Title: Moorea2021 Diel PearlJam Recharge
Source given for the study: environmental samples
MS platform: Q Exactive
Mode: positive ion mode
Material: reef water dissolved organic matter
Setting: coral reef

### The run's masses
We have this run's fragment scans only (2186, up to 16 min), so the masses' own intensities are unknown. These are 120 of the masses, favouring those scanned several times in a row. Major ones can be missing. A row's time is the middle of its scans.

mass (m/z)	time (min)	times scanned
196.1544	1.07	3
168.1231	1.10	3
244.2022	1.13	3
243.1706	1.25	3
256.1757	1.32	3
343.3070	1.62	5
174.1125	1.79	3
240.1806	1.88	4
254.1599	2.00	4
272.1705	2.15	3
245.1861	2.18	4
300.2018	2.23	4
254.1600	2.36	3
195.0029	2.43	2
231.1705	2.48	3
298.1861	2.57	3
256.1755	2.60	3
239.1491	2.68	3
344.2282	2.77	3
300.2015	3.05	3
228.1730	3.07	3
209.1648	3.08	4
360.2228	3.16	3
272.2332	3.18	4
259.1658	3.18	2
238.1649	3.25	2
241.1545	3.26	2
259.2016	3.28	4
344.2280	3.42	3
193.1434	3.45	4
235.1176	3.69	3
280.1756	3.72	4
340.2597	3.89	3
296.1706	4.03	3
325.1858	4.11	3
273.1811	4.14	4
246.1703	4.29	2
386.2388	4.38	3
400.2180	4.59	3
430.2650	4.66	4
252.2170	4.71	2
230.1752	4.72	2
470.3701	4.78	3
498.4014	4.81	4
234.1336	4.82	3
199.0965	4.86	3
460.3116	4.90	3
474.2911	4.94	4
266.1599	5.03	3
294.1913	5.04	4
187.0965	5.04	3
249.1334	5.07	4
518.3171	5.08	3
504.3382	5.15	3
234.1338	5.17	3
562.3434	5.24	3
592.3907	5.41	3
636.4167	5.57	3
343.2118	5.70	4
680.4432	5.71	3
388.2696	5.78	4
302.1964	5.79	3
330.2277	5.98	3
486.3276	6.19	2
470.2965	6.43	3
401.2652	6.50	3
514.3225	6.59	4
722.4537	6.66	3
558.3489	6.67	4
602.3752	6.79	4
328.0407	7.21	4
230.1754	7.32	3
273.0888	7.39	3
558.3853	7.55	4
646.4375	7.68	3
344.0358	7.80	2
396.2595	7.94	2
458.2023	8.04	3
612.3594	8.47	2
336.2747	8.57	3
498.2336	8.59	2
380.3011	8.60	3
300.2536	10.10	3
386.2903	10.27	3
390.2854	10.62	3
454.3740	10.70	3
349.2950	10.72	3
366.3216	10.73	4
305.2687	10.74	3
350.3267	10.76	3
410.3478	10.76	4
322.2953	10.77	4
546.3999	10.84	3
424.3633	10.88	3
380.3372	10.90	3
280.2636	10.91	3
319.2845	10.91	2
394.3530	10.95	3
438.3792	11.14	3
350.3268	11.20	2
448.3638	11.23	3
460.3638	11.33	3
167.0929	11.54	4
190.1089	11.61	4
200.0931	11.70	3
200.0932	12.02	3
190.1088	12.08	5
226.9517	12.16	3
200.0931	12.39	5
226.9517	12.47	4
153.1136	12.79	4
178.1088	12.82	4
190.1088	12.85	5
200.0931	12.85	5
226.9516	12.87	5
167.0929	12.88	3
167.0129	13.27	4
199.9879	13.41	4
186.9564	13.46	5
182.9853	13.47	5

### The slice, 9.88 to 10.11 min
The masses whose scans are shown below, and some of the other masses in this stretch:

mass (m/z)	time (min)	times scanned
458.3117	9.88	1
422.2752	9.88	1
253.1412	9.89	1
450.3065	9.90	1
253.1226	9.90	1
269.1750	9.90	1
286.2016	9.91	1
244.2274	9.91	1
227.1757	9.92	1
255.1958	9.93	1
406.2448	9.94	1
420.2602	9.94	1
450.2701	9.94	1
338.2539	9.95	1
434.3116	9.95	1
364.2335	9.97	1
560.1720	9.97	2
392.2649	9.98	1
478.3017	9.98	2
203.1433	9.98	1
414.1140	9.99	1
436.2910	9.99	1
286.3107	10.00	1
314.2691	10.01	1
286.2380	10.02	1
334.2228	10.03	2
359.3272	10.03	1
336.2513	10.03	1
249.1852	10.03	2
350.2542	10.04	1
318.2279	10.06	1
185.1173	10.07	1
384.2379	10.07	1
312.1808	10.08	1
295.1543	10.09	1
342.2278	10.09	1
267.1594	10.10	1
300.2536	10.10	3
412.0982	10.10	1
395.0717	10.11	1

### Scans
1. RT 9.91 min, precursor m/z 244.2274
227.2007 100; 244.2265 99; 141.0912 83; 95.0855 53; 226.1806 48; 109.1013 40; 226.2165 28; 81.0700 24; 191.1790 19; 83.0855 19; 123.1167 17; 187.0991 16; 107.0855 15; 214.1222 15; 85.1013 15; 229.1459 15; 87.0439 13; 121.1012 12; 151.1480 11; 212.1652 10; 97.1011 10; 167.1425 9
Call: [M+H]+ of C14H29NO2; a weak lead is N-lauroylethanolamine, CCCCCCCCCCCC(=O)NCCO or something close to it. Confidence 0.66.
Assigned peaks:
- 81.0700 = C6H9+
- 83.0855 = C6H11+
- 85.1013 = C6H13+
- 87.0439 = C4H7O2+
- 95.0855 = C7H11+
- 97.1011 = C7H13+
- 107.0855 = C8H11+
- 109.1013 = C8H13+
- 121.1012 = C9H13+
- 123.1167 = C9H15+
- 151.1480 = C11H19+
- 167.1425 = C11H19O+
- 191.1790 = C14H23+
- 226.2165 = C14H28NO+
- 227.2007 = C14H27O2+
- 244.2265 = C14H30NO2+ precursor

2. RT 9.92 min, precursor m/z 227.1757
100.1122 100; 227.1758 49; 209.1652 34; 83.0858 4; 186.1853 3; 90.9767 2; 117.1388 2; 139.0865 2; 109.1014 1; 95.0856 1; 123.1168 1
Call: Ion formula C12H23N2O2+; adduct and structure open. Confidence 1.00.
Assigned peaks:
- 83.0858 = C6H11+
- 100.1122 = C6H14N+
- 209.1652 = C12H21N2O+
- 227.1758 = C12H23N2O2+ precursor

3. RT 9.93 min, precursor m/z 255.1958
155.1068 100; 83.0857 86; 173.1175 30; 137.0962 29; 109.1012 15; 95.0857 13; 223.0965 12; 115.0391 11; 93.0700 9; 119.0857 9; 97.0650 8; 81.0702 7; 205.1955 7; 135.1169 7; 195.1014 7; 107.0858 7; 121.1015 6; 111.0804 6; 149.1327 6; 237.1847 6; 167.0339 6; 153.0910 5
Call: Ion formula C15H27O3+; adduct and structure open. Confidence 1.00.
Assigned peaks:
- 81.0702 = C6H9+
- 83.0857 = C6H11+
- 93.0700 = C7H9+
- 95.0857 = C7H11+
- 97.0650 = C6H9O+
- 107.0858 = C8H11+
- 109.1012 = C8H13+
- 111.0804 = C7H11O+
- 115.0391 = C5H7O3+
- 119.0857 = C9H11+
- 121.1015 = C9H13+
- 135.1169 = C10H15+
- 137.0962 = C9H13O+
- 149.1327 = C11H17+
- 153.0910 = C9H13O2+
- 155.1068 = C9H15O2+
- 173.1175 = C9H17O3+
- 237.1847 = C15H25O2+

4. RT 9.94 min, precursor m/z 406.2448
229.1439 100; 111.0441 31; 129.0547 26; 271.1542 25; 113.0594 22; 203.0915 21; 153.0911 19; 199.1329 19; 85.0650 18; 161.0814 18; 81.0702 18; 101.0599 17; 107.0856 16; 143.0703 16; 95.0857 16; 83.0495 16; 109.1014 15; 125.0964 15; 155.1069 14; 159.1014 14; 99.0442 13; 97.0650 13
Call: Ion C19H36NO8+, likely [M+NH4]+ of C19H32O8; structure open. A better scan would help confirm this. Confidence 0.87.
Assigned peaks:
- 81.0702 = C6H9+
- 83.0495 = C5H7O+
- 85.0650 = C5H9O+
- 95.0857 = C7H11+
- 97.0650 = C6H9O+
- 99.0442 = C5H7O2+
- 101.0599 = C5H9O2+
- 107.0856 = C8H11+
- 109.1014 = C8H13+
- 111.0441 = C6H7O2+
- 113.0594 = C6H9O2+
- 125.0964 = C8H13O+
- 129.0547 = C6H9O3+
- 143.0703 = C7H11O3+
- 153.0911 = C9H13O2+
- 155.1069 = C9H15O2+
- 159.1014 = C8H15O3+
- 161.0814 = C7H13O4+
- 199.1329 = C11H19O3+
- 203.0915 = C9H15O5+
- 229.1439 = C12H21O4+
- 271.1542 = C14H23O5+

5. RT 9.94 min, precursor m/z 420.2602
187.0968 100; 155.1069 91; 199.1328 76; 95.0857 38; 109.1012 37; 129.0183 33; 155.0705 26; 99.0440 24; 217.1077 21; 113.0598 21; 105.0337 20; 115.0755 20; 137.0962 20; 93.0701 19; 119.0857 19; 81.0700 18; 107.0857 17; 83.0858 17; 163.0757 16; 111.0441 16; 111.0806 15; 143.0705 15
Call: Ion C20H38NO8+, likely [M+NH4]+ of C20H34O8; structure open. Confidence 0.97.
Assigned peaks:
- 81.0700 = C6H9+
- 83.0858 = C6H11+
- 93.0701 = C7H9+
- 95.0857 = C7H11+
- 99.0440 = C5H7O2+
- 105.0337 = C7H5O+
- 107.0857 = C8H11+
- 109.1012 = C8H13+
- 111.0441 = C6H7O2+
- 111.0806 = C7H11O+
- 113.0598 = C6H9O2+
- 115.0755 = C6H11O2+
- 119.0857 = C9H11+
- 129.0183 = C5H5O4+
- 137.0962 = C9H13O+
- 143.0705 = C7H11O3+
- 155.0705 = C8H11O3+
- 155.1069 = C9H15O2+
- 163.0757 = C10H11O2+
- 187.0968 = C9H15O4+
- 199.1328 = C11H19O3+
- 217.1077 = C10H17O5+

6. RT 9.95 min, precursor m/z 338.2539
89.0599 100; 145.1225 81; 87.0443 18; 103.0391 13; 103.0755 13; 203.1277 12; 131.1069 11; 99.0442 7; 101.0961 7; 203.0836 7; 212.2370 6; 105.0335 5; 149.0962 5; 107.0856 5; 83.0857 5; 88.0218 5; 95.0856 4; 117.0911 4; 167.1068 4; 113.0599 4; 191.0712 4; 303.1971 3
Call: Ion C16H36NO6+, likely [M+NH4]+ of C16H32O6; structure open. Confidence 0.97.
Ranked candidates for C16H32O6 [M+NH4]+:
- 2-(2-butoxyethoxy)ethyl 2-(2-butoxyethoxy)acetate, CCCCOCCOCCOC(=O)COCCOCCCC: 0.46
- other: 0.54
Assigned peaks:
- 83.0857 = C6H11+
- 87.0443 = C4H7O2+
- 89.0599 = C4H9O2+
- 95.0856 = C7H11+
- 99.0442 = C5H7O2+
- 101.0961 = C6H13O+
- 103.0391 = C4H7O3+
- 103.0755 = C5H11O2+
- 105.0335 = C7H5O+
- 107.0856 = C8H11+
- 117.0911 = C6H13O2+
- 131.1069 = C7H15O2+
- 145.1225 = C8H17O2+
- 149.0962 = C10H13O+
- 167.1068 = C10H15O2+
- 212.2370 = C14H30N+

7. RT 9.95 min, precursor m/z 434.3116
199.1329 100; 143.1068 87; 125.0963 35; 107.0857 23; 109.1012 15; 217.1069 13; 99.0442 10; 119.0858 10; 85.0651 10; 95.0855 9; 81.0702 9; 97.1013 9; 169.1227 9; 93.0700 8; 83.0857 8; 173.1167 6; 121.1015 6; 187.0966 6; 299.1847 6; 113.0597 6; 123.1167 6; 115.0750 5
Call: Ion C22H44NO7+, likely [M+NH4]+ of C22H40O7; structure open. Confidence 0.88.
Assigned peaks:
- 81.0702 = C6H9+
- 83.0857 = C6H11+
- 85.0651 = C5H9O+
- 93.0700 = C7H9+
- 95.0855 = C7H11+
- 97.1013 = C7H13+
- 99.0442 = C5H7O2+
- 107.0857 = C8H11+
- 109.1012 = C8H13+
- 113.0597 = C6H9O2+
- 115.0750 = C6H11O2+
- 119.0858 = C9H11+
- 121.1015 = C9H13+
- 123.1167 = C9H15+
- 125.0963 = C8H13O+
- 143.1068 = C8H15O2+
- 169.1227 = C10H17O2+
- 173.1167 = C9H17O3+
- 187.0966 = C9H15O4+
- 199.1329 = C11H19O3+
- 217.1069 = C10H17O5+

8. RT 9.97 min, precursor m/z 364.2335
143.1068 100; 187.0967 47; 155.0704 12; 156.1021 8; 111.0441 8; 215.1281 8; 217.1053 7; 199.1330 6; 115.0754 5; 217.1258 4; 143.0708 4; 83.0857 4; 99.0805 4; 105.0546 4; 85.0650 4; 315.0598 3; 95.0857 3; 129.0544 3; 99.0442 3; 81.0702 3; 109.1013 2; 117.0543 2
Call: Ion C17H34NO7+, likely [M+NH4]+ of C17H30O7; structure open. Confidence 0.94.
Assigned peaks:
- 83.0857 = C6H11+
- 111.0441 = C6H7O2+
- 115.0754 = C6H11O2+
- 143.0708 = C7H11O3+
- 143.1068 = C8H15O2+
- 155.0704 = C8H11O3+
- 156.1021 = C8H14NO2+
- 187.0967 = C9H15O4+
- 199.1330 = C11H19O3+
- 215.1281 = C11H19O4+

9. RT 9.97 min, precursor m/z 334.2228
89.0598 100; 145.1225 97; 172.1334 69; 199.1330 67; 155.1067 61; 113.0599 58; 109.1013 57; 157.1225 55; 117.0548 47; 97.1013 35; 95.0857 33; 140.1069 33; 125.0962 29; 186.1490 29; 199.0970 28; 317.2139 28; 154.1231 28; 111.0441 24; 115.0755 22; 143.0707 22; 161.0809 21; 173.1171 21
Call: Ion formula C16H32NO6+; adduct and structure open. Confidence 0.95.
Assigned peaks:
- 89.0598 = C4H9O2+
- 95.0857 = C7H11+
- 97.1013 = C7H13+
- 109.1013 = C8H13+
- 111.0441 = C6H7O2+
- 113.0599 = C6H9O2+
- 115.0755 = C6H11O2+
- 117.0548 = C5H9O3+
- 125.0962 = C8H13O+
- 143.0707 = C7H11O3+
- 145.1225 = C8H17O2+
- 154.1231 = C9H16NO+
- 155.1067 = C9H15O2+
- 157.1225 = C9H17O2+
- 161.0809 = C7H13O4+
- 172.1334 = C9H18NO2+
- 173.1171 = C9H17O3+
- 186.1490 = C10H20NO2+
- 199.1330 = C11H19O3+

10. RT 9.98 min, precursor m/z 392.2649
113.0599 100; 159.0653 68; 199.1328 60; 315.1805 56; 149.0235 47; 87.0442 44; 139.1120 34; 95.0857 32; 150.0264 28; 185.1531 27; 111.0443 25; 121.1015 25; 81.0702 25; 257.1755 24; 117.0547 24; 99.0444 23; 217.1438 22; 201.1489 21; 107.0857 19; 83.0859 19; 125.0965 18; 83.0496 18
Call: Best ion formula, uncertain: C19H38NO7+. Confidence 0.57.
Assigned peaks:
- 81.0702 = C6H9+
- 83.0496 = C5H7O+
- 83.0859 = C6H11+
- 87.0442 = C4H7O2+
- 95.0857 = C7H11+
- 99.0444 = C5H7O2+
- 107.0857 = C8H11+
- 111.0443 = C6H7O2+
- 113.0599 = C6H9O2+
- 117.0547 = C5H9O3+
- 121.1015 = C9H13+
- 125.0965 = C8H13O+
- 139.1120 = C9H15O+
- 149.0235 = C8H5O3+
- 159.0653 = C7H11O4+
- 185.1531 = C11H21O2+
- 199.1328 = C11H19O3+
- 201.1489 = C11H21O3+
- 217.1438 = C11H21O4+
- 257.1755 = C14H25O4+
- 315.1805 = C16H27O6+

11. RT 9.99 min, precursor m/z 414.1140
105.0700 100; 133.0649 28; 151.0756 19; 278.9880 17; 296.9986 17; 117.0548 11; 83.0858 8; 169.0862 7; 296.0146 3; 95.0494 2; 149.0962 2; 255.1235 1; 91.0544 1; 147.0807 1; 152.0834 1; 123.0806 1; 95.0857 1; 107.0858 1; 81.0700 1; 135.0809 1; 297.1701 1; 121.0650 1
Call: Small ions: 117.0548 C5H9O3+, 105.0700 C8H9+, 83.0858 C6H11+. Formula candidates: C16H20N3O10+, score 0.38.

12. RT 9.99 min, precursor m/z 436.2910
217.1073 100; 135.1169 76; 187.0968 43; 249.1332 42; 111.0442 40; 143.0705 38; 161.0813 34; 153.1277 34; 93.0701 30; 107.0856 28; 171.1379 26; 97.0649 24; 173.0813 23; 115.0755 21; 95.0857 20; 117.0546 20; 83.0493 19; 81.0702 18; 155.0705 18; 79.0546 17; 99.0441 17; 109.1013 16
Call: Ion C21H42NO8+, likely [M+NH4]+ of C21H38O8; structure open. Confidence 0.96.
Assigned peaks:
- 79.0546 = C6H7+
- 81.0702 = C6H9+
- 83.0493 = C5H7O+
- 93.0701 = C7H9+
- 95.0857 = C7H11+
- 97.0649 = C6H9O+
- 99.0441 = C5H7O2+
- 107.0856 = C8H11+
- 109.1013 = C8H13+
- 111.0442 = C6H7O2+
- 115.0755 = C6H11O2+
- 117.0546 = C5H9O3+
- 135.1169 = C10H15+
- 143.0705 = C7H11O3+
- 153.1277 = C10H17O+
- 155.0705 = C8H11O3+
- 161.0813 = C7H13O4+
- 171.1379 = C10H19O2+
- 173.0813 = C8H13O4+
- 187.0968 = C9H15O4+
- 217.1073 = C10H17O5+
- 249.1332 = C11H21O6+

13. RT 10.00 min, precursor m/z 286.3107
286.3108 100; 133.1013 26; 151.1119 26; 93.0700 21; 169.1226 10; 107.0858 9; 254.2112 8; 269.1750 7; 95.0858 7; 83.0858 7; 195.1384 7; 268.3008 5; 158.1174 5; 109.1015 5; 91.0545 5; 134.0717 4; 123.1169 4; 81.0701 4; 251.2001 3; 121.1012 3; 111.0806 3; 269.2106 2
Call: Ion C18H40NO+, likely [M+H]+ of C18H39NO; structure open.

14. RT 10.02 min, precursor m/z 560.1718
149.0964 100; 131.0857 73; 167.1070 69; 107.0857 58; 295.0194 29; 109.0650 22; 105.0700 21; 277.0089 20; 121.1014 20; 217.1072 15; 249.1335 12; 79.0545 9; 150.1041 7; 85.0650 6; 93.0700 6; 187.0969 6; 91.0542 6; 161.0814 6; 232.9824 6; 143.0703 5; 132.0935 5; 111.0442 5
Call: Small ions: 149.0964 C10H13O+, 143.0703 C7H11O3+, 131.0857 C10H11+, 121.1014 C9H13+, 111.0442 C6H7O2+, 109.0650 C7H9O+, 107.0857 C8H11+, 105.0700 C8H9+, 93.0700 C7H9+, 91.0542 C7H7+, 85.0650 C5H9O+, 79.0545 C6H7+. Formula candidates: C18H36NNaO15P+, score 0.18; C22H30N3O14+, score 0.13.

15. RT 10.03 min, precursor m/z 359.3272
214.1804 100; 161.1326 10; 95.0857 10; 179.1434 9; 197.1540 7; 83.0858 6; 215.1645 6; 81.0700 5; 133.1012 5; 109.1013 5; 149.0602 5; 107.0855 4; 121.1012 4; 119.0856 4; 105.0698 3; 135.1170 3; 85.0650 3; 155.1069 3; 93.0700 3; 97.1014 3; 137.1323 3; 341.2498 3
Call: Best ion formula, uncertain: C20H43N2O3+. The call may need more than this one scan. Confidence 0.64.
Assigned peaks:
- 81.0700 = C6H9+
- 83.0858 = C6H11+
- 95.0857 = C7H11+
- 107.0855 = C8H11+
- 109.1013 = C8H13+
- 121.1012 = C9H13+
- 133.1012 = C10H13+
- 161.1326 = C12H17+
- 179.1434 = C12H19O+
- 197.1540 = C12H21O2+
- 214.1804 = C12H24NO2+
- 215.1645 = C12H23O3+

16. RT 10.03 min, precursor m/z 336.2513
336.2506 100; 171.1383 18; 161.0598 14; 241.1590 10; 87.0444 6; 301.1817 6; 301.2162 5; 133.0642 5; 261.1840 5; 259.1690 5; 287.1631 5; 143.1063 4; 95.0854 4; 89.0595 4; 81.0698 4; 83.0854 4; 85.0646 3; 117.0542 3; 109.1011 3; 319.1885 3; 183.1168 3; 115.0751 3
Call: Best ion formula, uncertain: C18H35NNaO3+. Another ion of the same compound would help confirm this. Confidence 0.81.
Assigned peaks:
- 81.0698 = C6H9+
- 83.0854 = C6H11+
- 85.0646 = C5H9O+
- 87.0444 = C4H7O2+
- 95.0854 = C7H11+
- 109.1011 = C8H13+
- 115.0751 = C6H11O2+
- 117.0542 = C5H9O3+
- 133.0642 = C9H9O+
- 143.1063 = C8H15O2+
- 171.1383 = C10H19O2+
- 336.2506 = C18H35NNaO3+ precursor

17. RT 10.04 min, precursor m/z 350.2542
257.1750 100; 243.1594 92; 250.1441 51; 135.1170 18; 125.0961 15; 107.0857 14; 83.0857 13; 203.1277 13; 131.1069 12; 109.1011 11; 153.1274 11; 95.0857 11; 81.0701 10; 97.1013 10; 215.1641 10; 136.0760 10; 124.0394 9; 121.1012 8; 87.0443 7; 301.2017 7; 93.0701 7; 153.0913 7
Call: Ion C17H36NO6+, likely [M+NH4]+ of C17H32O6; structure open. Confidence 0.96.
Assigned peaks:
- 81.0701 = C6H9+
- 83.0857 = C6H11+
- 87.0443 = C4H7O2+
- 93.0701 = C7H9+
- 95.0857 = C7H11+
- 97.1013 = C7H13+
- 107.0857 = C8H11+
- 109.1011 = C8H13+
- 121.1012 = C9H13+
- 125.0961 = C8H13O+
- 131.1069 = C7H15O2+
- 135.1170 = C10H15+
- 153.0913 = C9H13O2+
- 153.1274 = C10H17O+
- 203.1277 = C10H19O4+
- 215.1641 = C12H23O3+
- 257.1750 = C14H25O4+
- 301.2017 = C16H29O5+

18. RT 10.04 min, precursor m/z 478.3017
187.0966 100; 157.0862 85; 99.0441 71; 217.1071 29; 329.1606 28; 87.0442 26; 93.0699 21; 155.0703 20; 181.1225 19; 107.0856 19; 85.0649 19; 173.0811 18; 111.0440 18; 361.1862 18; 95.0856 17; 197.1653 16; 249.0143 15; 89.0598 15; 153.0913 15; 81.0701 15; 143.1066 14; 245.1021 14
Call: Ion C23H44NO9+, likely [M+NH4]+ of C23H40O9; structure open. A better scan would help confirm this. Confidence 0.80.
Assigned peaks:
- 81.0701 = C6H9+
- 85.0649 = C5H9O+
- 87.0442 = C4H7O2+
- 89.0598 = C4H9O2+
- 93.0699 = C7H9+
- 95.0856 = C7H11+
- 99.0441 = C5H7O2+
- 107.0856 = C8H11+
- 111.0440 = C6H7O2+
- 143.1066 = C8H15O2+
- 153.0913 = C9H13O2+
- 155.0703 = C8H11O3+
- 157.0862 = C8H13O3+
- 173.0811 = C8H13O4+
- 181.1225 = C11H17O2+
- 187.0966 = C9H15O4+
- 217.1071 = C10H17O5+
- 245.1021 = C11H17O6+
- 361.1862 = C17H29O8+

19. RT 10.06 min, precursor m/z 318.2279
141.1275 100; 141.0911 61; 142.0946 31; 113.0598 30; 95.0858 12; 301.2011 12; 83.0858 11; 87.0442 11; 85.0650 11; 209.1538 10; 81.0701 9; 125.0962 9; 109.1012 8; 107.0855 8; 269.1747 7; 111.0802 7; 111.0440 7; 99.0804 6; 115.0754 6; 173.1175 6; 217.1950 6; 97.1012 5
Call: Best ion formula, uncertain: C16H32NO5+. Confidence 0.58.
Assigned peaks:
- 81.0701 = C6H9+
- 83.0858 = C6H11+
- 85.0650 = C5H9O+
- 87.0442 = C4H7O2+
- 95.0858 = C7H11+
- 97.1012 = C7H13+
- 99.0804 = C6H11O+
- 107.0855 = C8H11+
- 109.1012 = C8H13+
- 111.0440 = C6H7O2+
- 111.0802 = C7H11O+
- 113.0598 = C6H9O2+
- 115.0754 = C6H11O2+
- 125.0962 = C8H13O+
- 141.0911 = C8H13O2+
- 141.1275 = C9H17O+
- 173.1175 = C9H17O3+
- 209.1538 = C13H21O2+
- 269.1747 = C15H25O4+
- 301.2011 = C16H29O5+

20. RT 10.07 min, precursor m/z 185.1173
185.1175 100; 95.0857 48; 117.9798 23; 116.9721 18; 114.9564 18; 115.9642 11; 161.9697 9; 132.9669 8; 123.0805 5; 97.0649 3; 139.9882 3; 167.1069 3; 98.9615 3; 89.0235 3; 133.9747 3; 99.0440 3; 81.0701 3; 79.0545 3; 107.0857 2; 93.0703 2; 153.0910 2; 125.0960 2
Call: Best ion formula, uncertain: C10H17O3+. A better scan would help confirm this.

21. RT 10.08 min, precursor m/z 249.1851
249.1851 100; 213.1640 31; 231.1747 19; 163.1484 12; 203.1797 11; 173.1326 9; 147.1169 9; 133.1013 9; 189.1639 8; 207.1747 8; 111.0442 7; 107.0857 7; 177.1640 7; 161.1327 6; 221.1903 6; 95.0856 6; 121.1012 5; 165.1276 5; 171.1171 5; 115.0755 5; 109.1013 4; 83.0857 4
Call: Ion formula C16H25O2+; adduct and structure open. Confidence 1.00.
Assigned peaks:
- 83.0857 = C6H11+
- 95.0856 = C7H11+
- 107.0857 = C8H11+
- 109.1013 = C8H13+
- 111.0442 = C6H7O2+
- 115.0755 = C6H11O2+
- 121.1012 = C9H13+
- 133.1013 = C10H13+
- 147.1169 = C11H15+
- 161.1327 = C12H17+
- 163.1484 = C12H19+
- 165.1276 = C11H17O+
- 171.1171 = C13H15+
- 173.1326 = C13H17+
- 177.1640 = C13H21+
- 189.1639 = C14H21+
- 203.1797 = C15H23+
- 207.1747 = C14H23O+
- 213.1640 = C16H21+
- 221.1903 = C15H25O+
- 231.1747 = C16H23O+
- 249.1851 = C16H25O2+ precursor

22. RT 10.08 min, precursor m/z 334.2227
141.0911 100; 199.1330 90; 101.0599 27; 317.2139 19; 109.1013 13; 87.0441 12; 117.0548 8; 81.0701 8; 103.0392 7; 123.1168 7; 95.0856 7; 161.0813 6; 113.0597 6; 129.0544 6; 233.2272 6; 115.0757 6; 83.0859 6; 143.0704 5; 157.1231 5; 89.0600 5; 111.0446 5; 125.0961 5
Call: Ion C16H32NO6+, likely [M+NH4]+ of C16H28O6; structure open. Confidence 0.81.
Assigned peaks:
- 81.0701 = C6H9+
- 83.0859 = C6H11+
- 87.0441 = C4H7O2+
- 89.0600 = C4H9O2+
- 95.0856 = C7H11+
- 101.0599 = C5H9O2+
- 103.0392 = C4H7O3+
- 109.1013 = C8H13+
- 111.0446 = C6H7O2+
- 113.0597 = C6H9O2+
- 115.0757 = C6H11O2+
- 117.0548 = C5H9O3+
- 123.1168 = C9H15+
- 125.0961 = C8H13O+
- 129.0544 = C6H9O3+
- 141.0911 = C8H13O2+
- 143.0704 = C7H11O3+
- 157.1231 = C9H17O2+
- 161.0813 = C7H13O4+
- 199.1330 = C11H19O3+

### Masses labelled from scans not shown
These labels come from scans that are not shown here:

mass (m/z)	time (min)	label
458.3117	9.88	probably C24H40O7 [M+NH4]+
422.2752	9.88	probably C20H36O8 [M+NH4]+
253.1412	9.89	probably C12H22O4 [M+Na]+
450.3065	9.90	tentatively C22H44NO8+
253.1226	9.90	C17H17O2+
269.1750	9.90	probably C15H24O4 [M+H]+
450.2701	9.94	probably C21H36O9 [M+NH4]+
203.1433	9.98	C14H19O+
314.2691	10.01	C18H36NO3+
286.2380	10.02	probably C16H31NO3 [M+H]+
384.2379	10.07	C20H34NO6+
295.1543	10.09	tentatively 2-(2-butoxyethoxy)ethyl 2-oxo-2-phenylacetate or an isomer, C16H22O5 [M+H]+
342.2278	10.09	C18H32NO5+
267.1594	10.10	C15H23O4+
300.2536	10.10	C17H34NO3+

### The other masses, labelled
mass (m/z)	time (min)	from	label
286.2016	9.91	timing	probably [M+NH4]+ of the molecule that gives 269.1750 (C15H24O4)
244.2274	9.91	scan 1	tentatively N-lauroylethanolamine or an isomer, C14H29NO2 [M+H]+
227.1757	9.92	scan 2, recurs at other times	C12H23N2O2+ (perhaps background, or a peak's tail)
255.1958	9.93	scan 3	C15H27O3+
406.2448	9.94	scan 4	probably C19H32O8 [M+NH4]+
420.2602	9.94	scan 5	probably C20H34O8 [M+NH4]+
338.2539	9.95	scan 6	probably C16H32O6 [M+NH4]+
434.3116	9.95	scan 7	probably C22H40O7 [M+NH4]+
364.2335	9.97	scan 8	probably C17H30O7 [M+NH4]+
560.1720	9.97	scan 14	unknown
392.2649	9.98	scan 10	tentatively C19H38NO7+
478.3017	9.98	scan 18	probably C23H40O9 [M+NH4]+
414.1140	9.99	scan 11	unknown
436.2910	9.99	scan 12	probably C21H38O8 [M+NH4]+
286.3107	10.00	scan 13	probably C18H39NO [M+H]+
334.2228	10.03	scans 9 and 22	probably C16H28O6 [M+NH4]+
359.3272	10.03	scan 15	tentatively C20H43N2O3+
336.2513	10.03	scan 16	tentatively C18H35NNaO3+
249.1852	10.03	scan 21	C16H25O2+
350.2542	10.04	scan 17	probably C17H32O6 [M+NH4]+
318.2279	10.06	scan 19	tentatively C16H32NO5+
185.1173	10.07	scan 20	tentatively C10H17O3+
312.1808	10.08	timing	probably [M+NH4]+ of the molecule that gives 295.1543 (C16H22O5)
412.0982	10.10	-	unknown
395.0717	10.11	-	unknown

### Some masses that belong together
- At 9.90 min, 2 masses probably come from one molecule, C15H24O4: 269.1750 [M+H]+ and 286.2016 [M+NH4]+.
- At 10.09 min, 2 masses probably come from one molecule, tentatively 2-(2-butoxyethoxy)ethyl 2-oxo-2-phenylacetate or an isomer (C16H22O5): 295.1543 [M+H]+ and 312.1808 [M+NH4]+.